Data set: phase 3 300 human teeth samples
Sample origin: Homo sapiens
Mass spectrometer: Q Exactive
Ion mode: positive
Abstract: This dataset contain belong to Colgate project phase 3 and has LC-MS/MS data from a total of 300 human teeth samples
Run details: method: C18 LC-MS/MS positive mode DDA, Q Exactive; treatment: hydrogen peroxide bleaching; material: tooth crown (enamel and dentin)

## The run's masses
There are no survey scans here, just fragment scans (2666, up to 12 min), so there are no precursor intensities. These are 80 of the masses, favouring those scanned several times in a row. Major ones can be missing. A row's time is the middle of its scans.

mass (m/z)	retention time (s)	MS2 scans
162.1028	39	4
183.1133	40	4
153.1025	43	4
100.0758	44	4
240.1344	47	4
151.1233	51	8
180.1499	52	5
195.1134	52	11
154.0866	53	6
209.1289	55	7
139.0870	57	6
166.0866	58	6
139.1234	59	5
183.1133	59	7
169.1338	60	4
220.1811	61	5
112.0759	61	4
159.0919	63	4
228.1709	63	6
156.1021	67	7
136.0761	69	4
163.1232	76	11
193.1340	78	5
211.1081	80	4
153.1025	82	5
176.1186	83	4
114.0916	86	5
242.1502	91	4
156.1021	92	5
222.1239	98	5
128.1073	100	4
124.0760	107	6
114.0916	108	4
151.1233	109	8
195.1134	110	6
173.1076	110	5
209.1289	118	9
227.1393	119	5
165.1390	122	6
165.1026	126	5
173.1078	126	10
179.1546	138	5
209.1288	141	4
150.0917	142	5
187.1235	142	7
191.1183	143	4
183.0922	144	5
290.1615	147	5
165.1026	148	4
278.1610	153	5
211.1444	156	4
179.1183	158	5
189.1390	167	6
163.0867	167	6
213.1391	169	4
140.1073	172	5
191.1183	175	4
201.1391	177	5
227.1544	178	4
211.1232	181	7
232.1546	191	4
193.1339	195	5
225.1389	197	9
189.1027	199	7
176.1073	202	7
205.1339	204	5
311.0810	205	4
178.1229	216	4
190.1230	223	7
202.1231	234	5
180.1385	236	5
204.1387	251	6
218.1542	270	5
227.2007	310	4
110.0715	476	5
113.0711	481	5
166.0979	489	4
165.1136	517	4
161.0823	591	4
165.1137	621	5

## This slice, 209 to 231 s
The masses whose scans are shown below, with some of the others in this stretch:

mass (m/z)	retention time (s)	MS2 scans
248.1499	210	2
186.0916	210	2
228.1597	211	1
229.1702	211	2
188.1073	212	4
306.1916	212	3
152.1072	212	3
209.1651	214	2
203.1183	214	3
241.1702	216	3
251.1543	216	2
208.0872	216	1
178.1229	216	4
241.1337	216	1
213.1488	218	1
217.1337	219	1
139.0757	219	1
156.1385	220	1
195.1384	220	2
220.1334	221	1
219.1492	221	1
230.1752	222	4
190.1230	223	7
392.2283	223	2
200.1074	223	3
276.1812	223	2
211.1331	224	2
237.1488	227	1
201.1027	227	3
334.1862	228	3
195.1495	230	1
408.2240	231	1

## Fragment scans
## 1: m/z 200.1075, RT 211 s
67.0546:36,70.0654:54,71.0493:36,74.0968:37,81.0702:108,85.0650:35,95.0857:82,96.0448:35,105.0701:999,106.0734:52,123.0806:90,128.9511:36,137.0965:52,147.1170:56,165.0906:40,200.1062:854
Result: The ion is C13H14NO+. Estimated probability 0.98.
Peak formulas, by exact mass: 200.1062 = C13H14NO+ precursor | 123.0806 = C8H11O+ (loss of C5H3N) | 105.0701 = C8H9+ (loss of C5H5NO) | 95.0857 = C7H11+ | 81.0702 = C6H9+ | 70.0654 = C4H8N+

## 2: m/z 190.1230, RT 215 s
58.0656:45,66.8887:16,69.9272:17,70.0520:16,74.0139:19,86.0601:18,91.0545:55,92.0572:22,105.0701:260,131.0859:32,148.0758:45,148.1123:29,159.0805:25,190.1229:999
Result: The ion is C12H16NO+. Estimated probability 1.00.
Peak formulas, by exact mass: 190.1229 = C12H16NO+ precursor | 159.0805 = C11H11O+ (loss of CH5N) | 148.1123 = C10H14N+ (loss of C2H2O) | 148.0758 = C9H10NO+ (loss of C3H6) | 131.0859 = C10H11+ (loss of C2H5NO) | 105.0701 = C8H9+ (loss of C4H7NO) | 91.0545 = C7H7+ (loss of C5H9NO) | 86.0601 = C4H8NO+ | 58.0656 = C3H8N+

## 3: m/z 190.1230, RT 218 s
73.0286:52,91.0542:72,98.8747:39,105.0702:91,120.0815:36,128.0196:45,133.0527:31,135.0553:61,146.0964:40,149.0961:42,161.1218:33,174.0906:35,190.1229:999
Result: Ion formula probably C12H16NO+. Estimated probability 0.85.
Peak formulas, by exact mass: 190.1229 = C12H16NO+ precursor | 149.0961 = C10H13O+ (loss of C2H3N) | 146.0964 = C10H12N+ (loss of C2H4O) | 133.0527 = C8H7NO+• | 120.0815 = C8H10N+ (loss of C4H6O) | 105.0702 = C8H9+ (loss of C4H7NO) | 91.0542 = C7H7+ (loss of C5H9NO)

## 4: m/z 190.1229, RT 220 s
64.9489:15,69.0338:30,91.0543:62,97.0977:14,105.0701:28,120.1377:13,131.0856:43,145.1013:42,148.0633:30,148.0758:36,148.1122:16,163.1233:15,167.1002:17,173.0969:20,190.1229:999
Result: The ion is C12H16NO+. Estimated probability 0.92.
Peak formulas, by exact mass: 190.1229 = C12H16NO+ precursor | 173.0969 = C12H13O+ (loss of NH3) | 148.1122 = C10H14N+ (loss of C2H2O) | 148.0758 = C9H10NO+ (loss of C3H6) | 145.1013 = C11H13+ (loss of CH3NO) | 131.0856 = C10H11+ (loss of C2H5NO) | 105.0701 = C8H9+ (loss of C4H7NO) | 91.0543 = C7H7+ (loss of C5H9NO) | 69.0338 = C4H5O+

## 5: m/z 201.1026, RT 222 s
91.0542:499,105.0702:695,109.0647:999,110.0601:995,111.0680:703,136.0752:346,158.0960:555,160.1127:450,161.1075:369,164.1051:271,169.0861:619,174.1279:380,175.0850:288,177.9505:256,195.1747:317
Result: Likely formula C12H12N2O ([M+H]+, ion C12H13N2O+). Estimated probability 0.84.
Peak formulas, by exact mass: 158.0960 = C11H12N+ (loss of HNCO) | 136.0752 = C8H10NO+ (loss of C4H3N) | 110.0601 = C6H8NO+ (loss of C6H5N) | 109.0647 = C7H9O+ (loss of C5H4N2) | 105.0702 = C8H9+ (loss of C4H4N2O) | 91.0542 = C7H7+

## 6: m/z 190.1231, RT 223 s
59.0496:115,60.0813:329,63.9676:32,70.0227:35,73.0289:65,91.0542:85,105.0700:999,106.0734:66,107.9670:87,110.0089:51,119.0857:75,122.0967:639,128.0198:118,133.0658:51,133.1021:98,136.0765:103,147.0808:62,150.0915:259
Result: Likely formula C12H15NO ([M+H]+, ion C12H16NO+). Estimated probability 0.78.
Peak formulas, by exact mass: 150.0915 = C9H12NO+ (loss of C3H4) | 147.0808 = C10H11O+ (loss of C2H5N) | 136.0765 = C8H10NO+ (loss of C4H6) | 133.1021 = C10H13+ (loss of C2H3NO) | 133.0658 = C9H9O+ (loss of C3H7N) | 122.0967 = C8H12N+ (loss of C4H4O) | 119.0857 = C9H11+ (loss of C3H5NO) | 105.0700 = C8H9+ (loss of C4H7NO) | 91.0542 = C7H7+ (loss of C5H9NO) | 60.0813 = C3H10N+ | 59.0496 = C3H7O+

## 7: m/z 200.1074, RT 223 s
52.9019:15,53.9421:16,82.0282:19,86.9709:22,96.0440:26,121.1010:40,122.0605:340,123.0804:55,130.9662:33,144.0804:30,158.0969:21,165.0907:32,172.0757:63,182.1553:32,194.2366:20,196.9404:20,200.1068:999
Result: Ion formula probably C13H14NO+. Estimated probability 0.77.
Peak formulas, by exact mass: 200.1068 = C13H14NO+ precursor | 172.0757 = C11H10NO+ (loss of C2H4) | 158.0969 = C11H12N+ (loss of C2H2O) | 144.0804 = C10H10N+ (loss of C3H4O) | 123.0804 = C8H11O+ (loss of C5H3N) | 122.0605 = C7H8NO+ (loss of C6H6) | 96.0440 = C5H6NO+ | 82.0282 = C4H4NO+

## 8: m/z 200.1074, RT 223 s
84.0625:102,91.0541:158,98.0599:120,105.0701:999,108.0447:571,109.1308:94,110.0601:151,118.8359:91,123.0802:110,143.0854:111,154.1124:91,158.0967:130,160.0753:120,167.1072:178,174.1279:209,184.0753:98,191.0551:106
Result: Ion formula probably C13H14NO+. Estimated probability 0.85.
Peak formulas, by exact mass: 184.0753 = C12H10NO+ (loss of CH4) | 160.0753 = C10H10NO+ (loss of C3H4) | 158.0967 = C11H12N+ (loss of C2H2O) | 143.0854 = C11H11+ (loss of C2H3NO) | 123.0802 = C8H11O+ (loss of C5H3N) | 110.0601 = C6H8NO+ (loss of C7H6) | 108.0447 = C6H6NO+ (loss of C7H8) | 105.0701 = C8H9+ (loss of C5H5NO) | 98.0599 = C5H8NO+ | 91.0541 = C7H7+

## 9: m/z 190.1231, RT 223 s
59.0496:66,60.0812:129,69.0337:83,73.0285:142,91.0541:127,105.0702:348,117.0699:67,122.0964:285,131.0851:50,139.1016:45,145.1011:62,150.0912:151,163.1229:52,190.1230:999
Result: Likely formula C12H15NO ([M+H]+, ion C12H16NO+). Estimated probability 0.73.
Peak formulas, by exact mass: 190.1230 = C12H16NO+ precursor | 150.0912 = C9H12NO+ (loss of C3H4) | 145.1011 = C11H13+ (loss of CH3NO) | 131.0851 = C10H11+ (loss of C2H5NO) | 122.0964 = C8H12N+ (loss of C4H4O) | 117.0699 = C9H9+ (loss of C3H7NO) | 105.0702 = C8H9+ (loss of C4H7NO) | 91.0541 = C7H7+ (loss of C5H9NO) | 69.0337 = C4H5O+ | 60.0812 = C3H10N+ | 59.0496 = C3H7O+

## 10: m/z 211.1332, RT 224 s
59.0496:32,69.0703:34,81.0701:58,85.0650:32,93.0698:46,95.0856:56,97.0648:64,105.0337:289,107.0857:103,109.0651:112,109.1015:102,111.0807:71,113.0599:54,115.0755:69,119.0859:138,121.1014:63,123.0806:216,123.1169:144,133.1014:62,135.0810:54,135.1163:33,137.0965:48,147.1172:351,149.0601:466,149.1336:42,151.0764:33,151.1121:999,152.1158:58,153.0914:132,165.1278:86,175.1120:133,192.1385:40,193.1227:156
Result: The ion is C12H19O3+. Estimated probability 1.00.
Peak formulas, by exact mass: 193.1227 = C12H17O2+ (loss of H2O) | 175.1120 = C12H15O+ (loss of 2 H2O) | 165.1278 = C11H17O+ (loss of CH2O2) | 153.0914 = C9H13O2+ (loss of C3H6O) | 151.1121 = C10H15O+ (loss of C2H4O2) | 149.1336 = C11H17+ (loss of CH2O3) | 149.0601 = C9H9O2+ | 147.1172 = C11H15+ (loss of CH2O2 + H2O) | 137.0965 = C9H13O+ (loss of C3H6O2) | 135.0810 = C9H11O+ (loss of C3H8O2) | 133.1014 = C10H13+ (loss of C2H6O3) | 123.1169 = C9H15+ (loss of C3H4O3) | 123.0806 = C8H11O+ (loss of C4H8O2) | 121.1014 = C9H13+ (loss of C3H6O3) | 119.0859 = C9H11+ (loss of C3H8O3) | 115.0755 = C6H11O2+ (loss of C6H8O) | 113.0599 = C6H9O2+ (loss of C6H10O) | 111.0807 = C7H11O+ | 109.1015 = C8H13+ | 109.0651 = C7H9O+ | 107.0857 = C8H11+ | 105.0337 = C7H5O+ | 97.0648 = C6H9O+ | 95.0856 = C7H11+ | 93.0698 = C7H9+ | 81.0701 = C6H9+

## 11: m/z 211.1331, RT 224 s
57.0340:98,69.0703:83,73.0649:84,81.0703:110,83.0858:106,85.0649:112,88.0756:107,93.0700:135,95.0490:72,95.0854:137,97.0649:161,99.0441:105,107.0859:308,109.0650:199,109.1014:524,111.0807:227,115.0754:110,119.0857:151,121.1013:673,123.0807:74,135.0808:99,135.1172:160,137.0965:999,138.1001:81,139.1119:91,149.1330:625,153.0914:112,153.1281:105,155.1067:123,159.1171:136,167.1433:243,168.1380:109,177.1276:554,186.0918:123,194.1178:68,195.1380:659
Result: The ion is C12H19O3+. Estimated probability 0.99.
Peak formulas, by exact mass: 167.1433 = C11H19O+ (loss of CO2) | 155.1067 = C9H15O2+ (loss of C3H4O) | 153.1281 = C10H17O+ (loss of C2H2O2) | 153.0914 = C9H13O2+ (loss of C3H6O) | 149.1330 = C11H17+ (loss of CH2O3) | 139.1119 = C9H15O+ (loss of C3H4O2) | 137.0965 = C9H13O+ (loss of C3H6O2) | 135.1172 = C10H15+ (loss of C2H4O3) | 135.0808 = C9H11O+ (loss of C3H8O2) | 123.0807 = C8H11O+ (loss of C4H8O2) | 121.1013 = C9H13+ (loss of C3H6O3) | 119.0857 = C9H11+ (loss of C3H8O3) | 115.0754 = C6H11O2+ (loss of C6H8O) | 111.0807 = C7H11O+ | 109.1014 = C8H13+ | 109.0650 = C7H9O+ | 107.0859 = C8H11+ | 99.0441 = C5H7O2+ | 97.0649 = C6H9O+ | 95.0854 = C7H11+ | 95.0490 = C6H7O+ | 93.0700 = C7H9+ | 85.0649 = C5H9O+ | 83.0858 = C6H11+ | 81.0703 = C6H9+ | 73.0649 = C4H9O+ | 69.0703 = C5H9+ | 57.0340 = C3H5O+

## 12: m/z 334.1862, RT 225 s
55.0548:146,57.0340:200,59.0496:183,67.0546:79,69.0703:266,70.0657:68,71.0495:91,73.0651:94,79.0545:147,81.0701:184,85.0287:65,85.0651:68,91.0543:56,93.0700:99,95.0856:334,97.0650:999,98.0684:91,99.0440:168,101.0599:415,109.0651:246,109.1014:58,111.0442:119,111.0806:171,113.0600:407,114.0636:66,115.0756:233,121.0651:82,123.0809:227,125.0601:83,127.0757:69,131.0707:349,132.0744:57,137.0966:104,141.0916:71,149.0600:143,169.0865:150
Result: The ion is C15H28NO7+. Estimated probability 0.98.
Peak formulas, by exact mass: 169.0865 = C9H13O3+ | 149.0600 = C9H9O2+ | 141.0916 = C8H13O2+ | 137.0966 = C9H13O+ | 131.0707 = C6H11O3+ | 127.0757 = C7H11O2+ | 125.0601 = C7H9O2+ | 123.0809 = C8H11O+ | 121.0651 = C8H9O+ | 115.0756 = C6H11O2+ | 113.0600 = C6H9O2+ | 111.0806 = C7H11O+ | 111.0442 = C6H7O2+ | 109.1014 = C8H13+ | 109.0651 = C7H9O+ | 101.0599 = C5H9O2+ | 99.0440 = C5H7O2+ | 97.0650 = C6H9O+ | 95.0856 = C7H11+ | 93.0700 = C7H9+ | 91.0543 = C7H7+ | 85.0651 = C5H9O+ | 85.0287 = C4H5O2+ | 81.0701 = C6H9+ | 79.0545 = C6H7+ | 73.0651 = C4H9O+ | 71.0495 = C4H7O+ | 69.0703 = C5H9+ | 67.0546 = C5H7+ | 59.0496 = C3H7O+ | 57.0340 = C3H5O+ | 55.0548 = C4H7+

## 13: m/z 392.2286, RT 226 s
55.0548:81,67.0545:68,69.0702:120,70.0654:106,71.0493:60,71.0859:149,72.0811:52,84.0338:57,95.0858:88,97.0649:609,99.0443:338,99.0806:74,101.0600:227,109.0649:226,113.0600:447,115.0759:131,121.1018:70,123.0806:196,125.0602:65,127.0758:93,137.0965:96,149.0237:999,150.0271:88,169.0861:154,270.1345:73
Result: Likely formula C18H30O8 ([M+NH4]+, ion C18H34NO8+). Estimated probability 0.95.
Peak formulas, by exact mass: 169.0861 = C9H13O3+ | 149.0237 = C8H5O3+ | 137.0965 = C9H13O+ | 127.0758 = C7H11O2+ | 125.0602 = C7H9O2+ | 123.0806 = C8H11O+ | 121.1018 = C9H13+ | 115.0759 = C6H11O2+ | 113.0600 = C6H9O2+ | 109.0649 = C7H9O+ | 101.0600 = C5H9O2+ | 99.0806 = C6H11O+ | 99.0443 = C5H7O2+ | 97.0649 = C6H9O+ | 95.0858 = C7H11+ | 71.0859 = C5H11+ | 71.0493 = C4H7O+ | 69.0702 = C5H9+ | 67.0545 = C5H7+ | 55.0548 = C4H7+

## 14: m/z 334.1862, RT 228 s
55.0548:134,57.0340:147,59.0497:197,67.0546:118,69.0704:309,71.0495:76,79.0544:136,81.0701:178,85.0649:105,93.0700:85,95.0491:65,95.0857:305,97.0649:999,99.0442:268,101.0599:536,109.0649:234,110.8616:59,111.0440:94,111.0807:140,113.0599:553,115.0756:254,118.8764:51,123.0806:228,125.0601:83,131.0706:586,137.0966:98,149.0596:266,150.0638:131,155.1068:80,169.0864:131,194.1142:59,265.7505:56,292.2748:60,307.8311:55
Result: Likely formula C15H24O7 ([M+NH4]+, ion C15H28NO7+). Estimated probability 0.89.
Chance of each structure for C15H24O7 [M+NH4]+: CC1(C)OCC(C2OC(C)(C)OC2C2OC(C)(C)OC2=O)O1 0.11 | not listed 0.89
Peak formulas, by exact mass: 169.0864 = C9H13O3+ | 155.1068 = C9H15O2+ | 149.0596 = C9H9O2+ | 137.0966 = C9H13O+ | 131.0706 = C6H11O3+ | 125.0601 = C7H9O2+ | 123.0806 = C8H11O+ | 115.0756 = C6H11O2+ | 113.0599 = C6H9O2+ | 111.0807 = C7H11O+ | 111.0440 = C6H7O2+ | 109.0649 = C7H9O+ | 101.0599 = C5H9O2+ | 99.0442 = C5H7O2+ | 97.0649 = C6H9O+ | 95.0857 = C7H11+ | 95.0491 = C6H7O+ | 93.0700 = C7H9+ | 85.0649 = C5H9O+ | 81.0701 = C6H9+ | 79.0544 = C6H7+ | 71.0495 = C4H7O+ | 69.0704 = C5H9+ | 67.0546 = C5H7+ | 59.0497 = C3H7O+ | 57.0340 = C3H5O+ | 55.0548 = C4H7+

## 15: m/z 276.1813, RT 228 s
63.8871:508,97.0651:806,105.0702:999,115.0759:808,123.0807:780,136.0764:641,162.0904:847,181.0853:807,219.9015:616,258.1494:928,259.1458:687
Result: The ion is C13H26NO5+. A better scan would help confirm this.

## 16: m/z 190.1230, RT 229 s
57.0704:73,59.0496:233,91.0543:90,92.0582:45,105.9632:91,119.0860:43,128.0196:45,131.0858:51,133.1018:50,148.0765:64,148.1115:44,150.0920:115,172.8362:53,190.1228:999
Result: The ion is C12H16NO+. Estimated probability 0.92.
Chance of each structure for C12H17NO2 [M+H-H2O]+: Ciclopirox, Cc1cc(C2CCCCC2)n(O)c(=O)c1 0.24 | not listed 0.76
Peak formulas, by exact mass: 190.1228 = C12H16NO+ precursor | 150.0920 = C9H12NO+ (loss of C3H4) | 148.1115 = C10H14N+ (loss of C2H2O) | 148.0765 = C9H10NO+ (loss of C3H6) | 133.1018 = C10H13+ (loss of C2H3NO) | 131.0858 = C10H11+ (loss of C2H5NO) | 119.0860 = C9H11+ (loss of C3H5NO) | 91.0543 = C7H7+ (loss of C5H9NO) | 59.0496 = C3H7O+ | 57.0704 = C4H9+

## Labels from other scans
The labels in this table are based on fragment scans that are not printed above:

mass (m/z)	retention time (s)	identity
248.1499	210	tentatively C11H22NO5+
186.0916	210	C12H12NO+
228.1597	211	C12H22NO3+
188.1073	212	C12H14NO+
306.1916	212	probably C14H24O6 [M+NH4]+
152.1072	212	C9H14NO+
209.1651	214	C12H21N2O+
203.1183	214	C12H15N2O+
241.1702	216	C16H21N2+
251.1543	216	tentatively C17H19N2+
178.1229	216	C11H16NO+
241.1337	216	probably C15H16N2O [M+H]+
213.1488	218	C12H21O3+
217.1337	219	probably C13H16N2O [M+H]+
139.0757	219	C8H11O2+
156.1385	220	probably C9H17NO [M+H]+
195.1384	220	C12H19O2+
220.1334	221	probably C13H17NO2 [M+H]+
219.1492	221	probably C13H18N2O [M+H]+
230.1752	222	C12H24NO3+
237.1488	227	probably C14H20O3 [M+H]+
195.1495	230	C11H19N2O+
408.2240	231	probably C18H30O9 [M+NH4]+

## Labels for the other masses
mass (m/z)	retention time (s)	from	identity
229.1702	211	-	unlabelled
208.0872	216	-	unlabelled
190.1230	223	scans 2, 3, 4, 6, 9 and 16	probably C12H15NO [M+H]+
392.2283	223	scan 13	probably C18H30O8 [M+NH4]+
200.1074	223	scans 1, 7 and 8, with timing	probably [M+H-NH3]+ of the molecule that gives 217.1337 (C13H16N2O)
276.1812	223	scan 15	probably C13H26NO5+
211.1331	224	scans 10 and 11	C12H19O3+
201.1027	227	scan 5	probably C12H12N2O [M+H]+
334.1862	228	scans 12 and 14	probably C15H24O7 [M+NH4]+

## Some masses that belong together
- At 219 s, 2 masses probably come from one molecule, C13H16N2O: 217.1337 [M+H]+ and 200.1074 [M+H-NH3]+.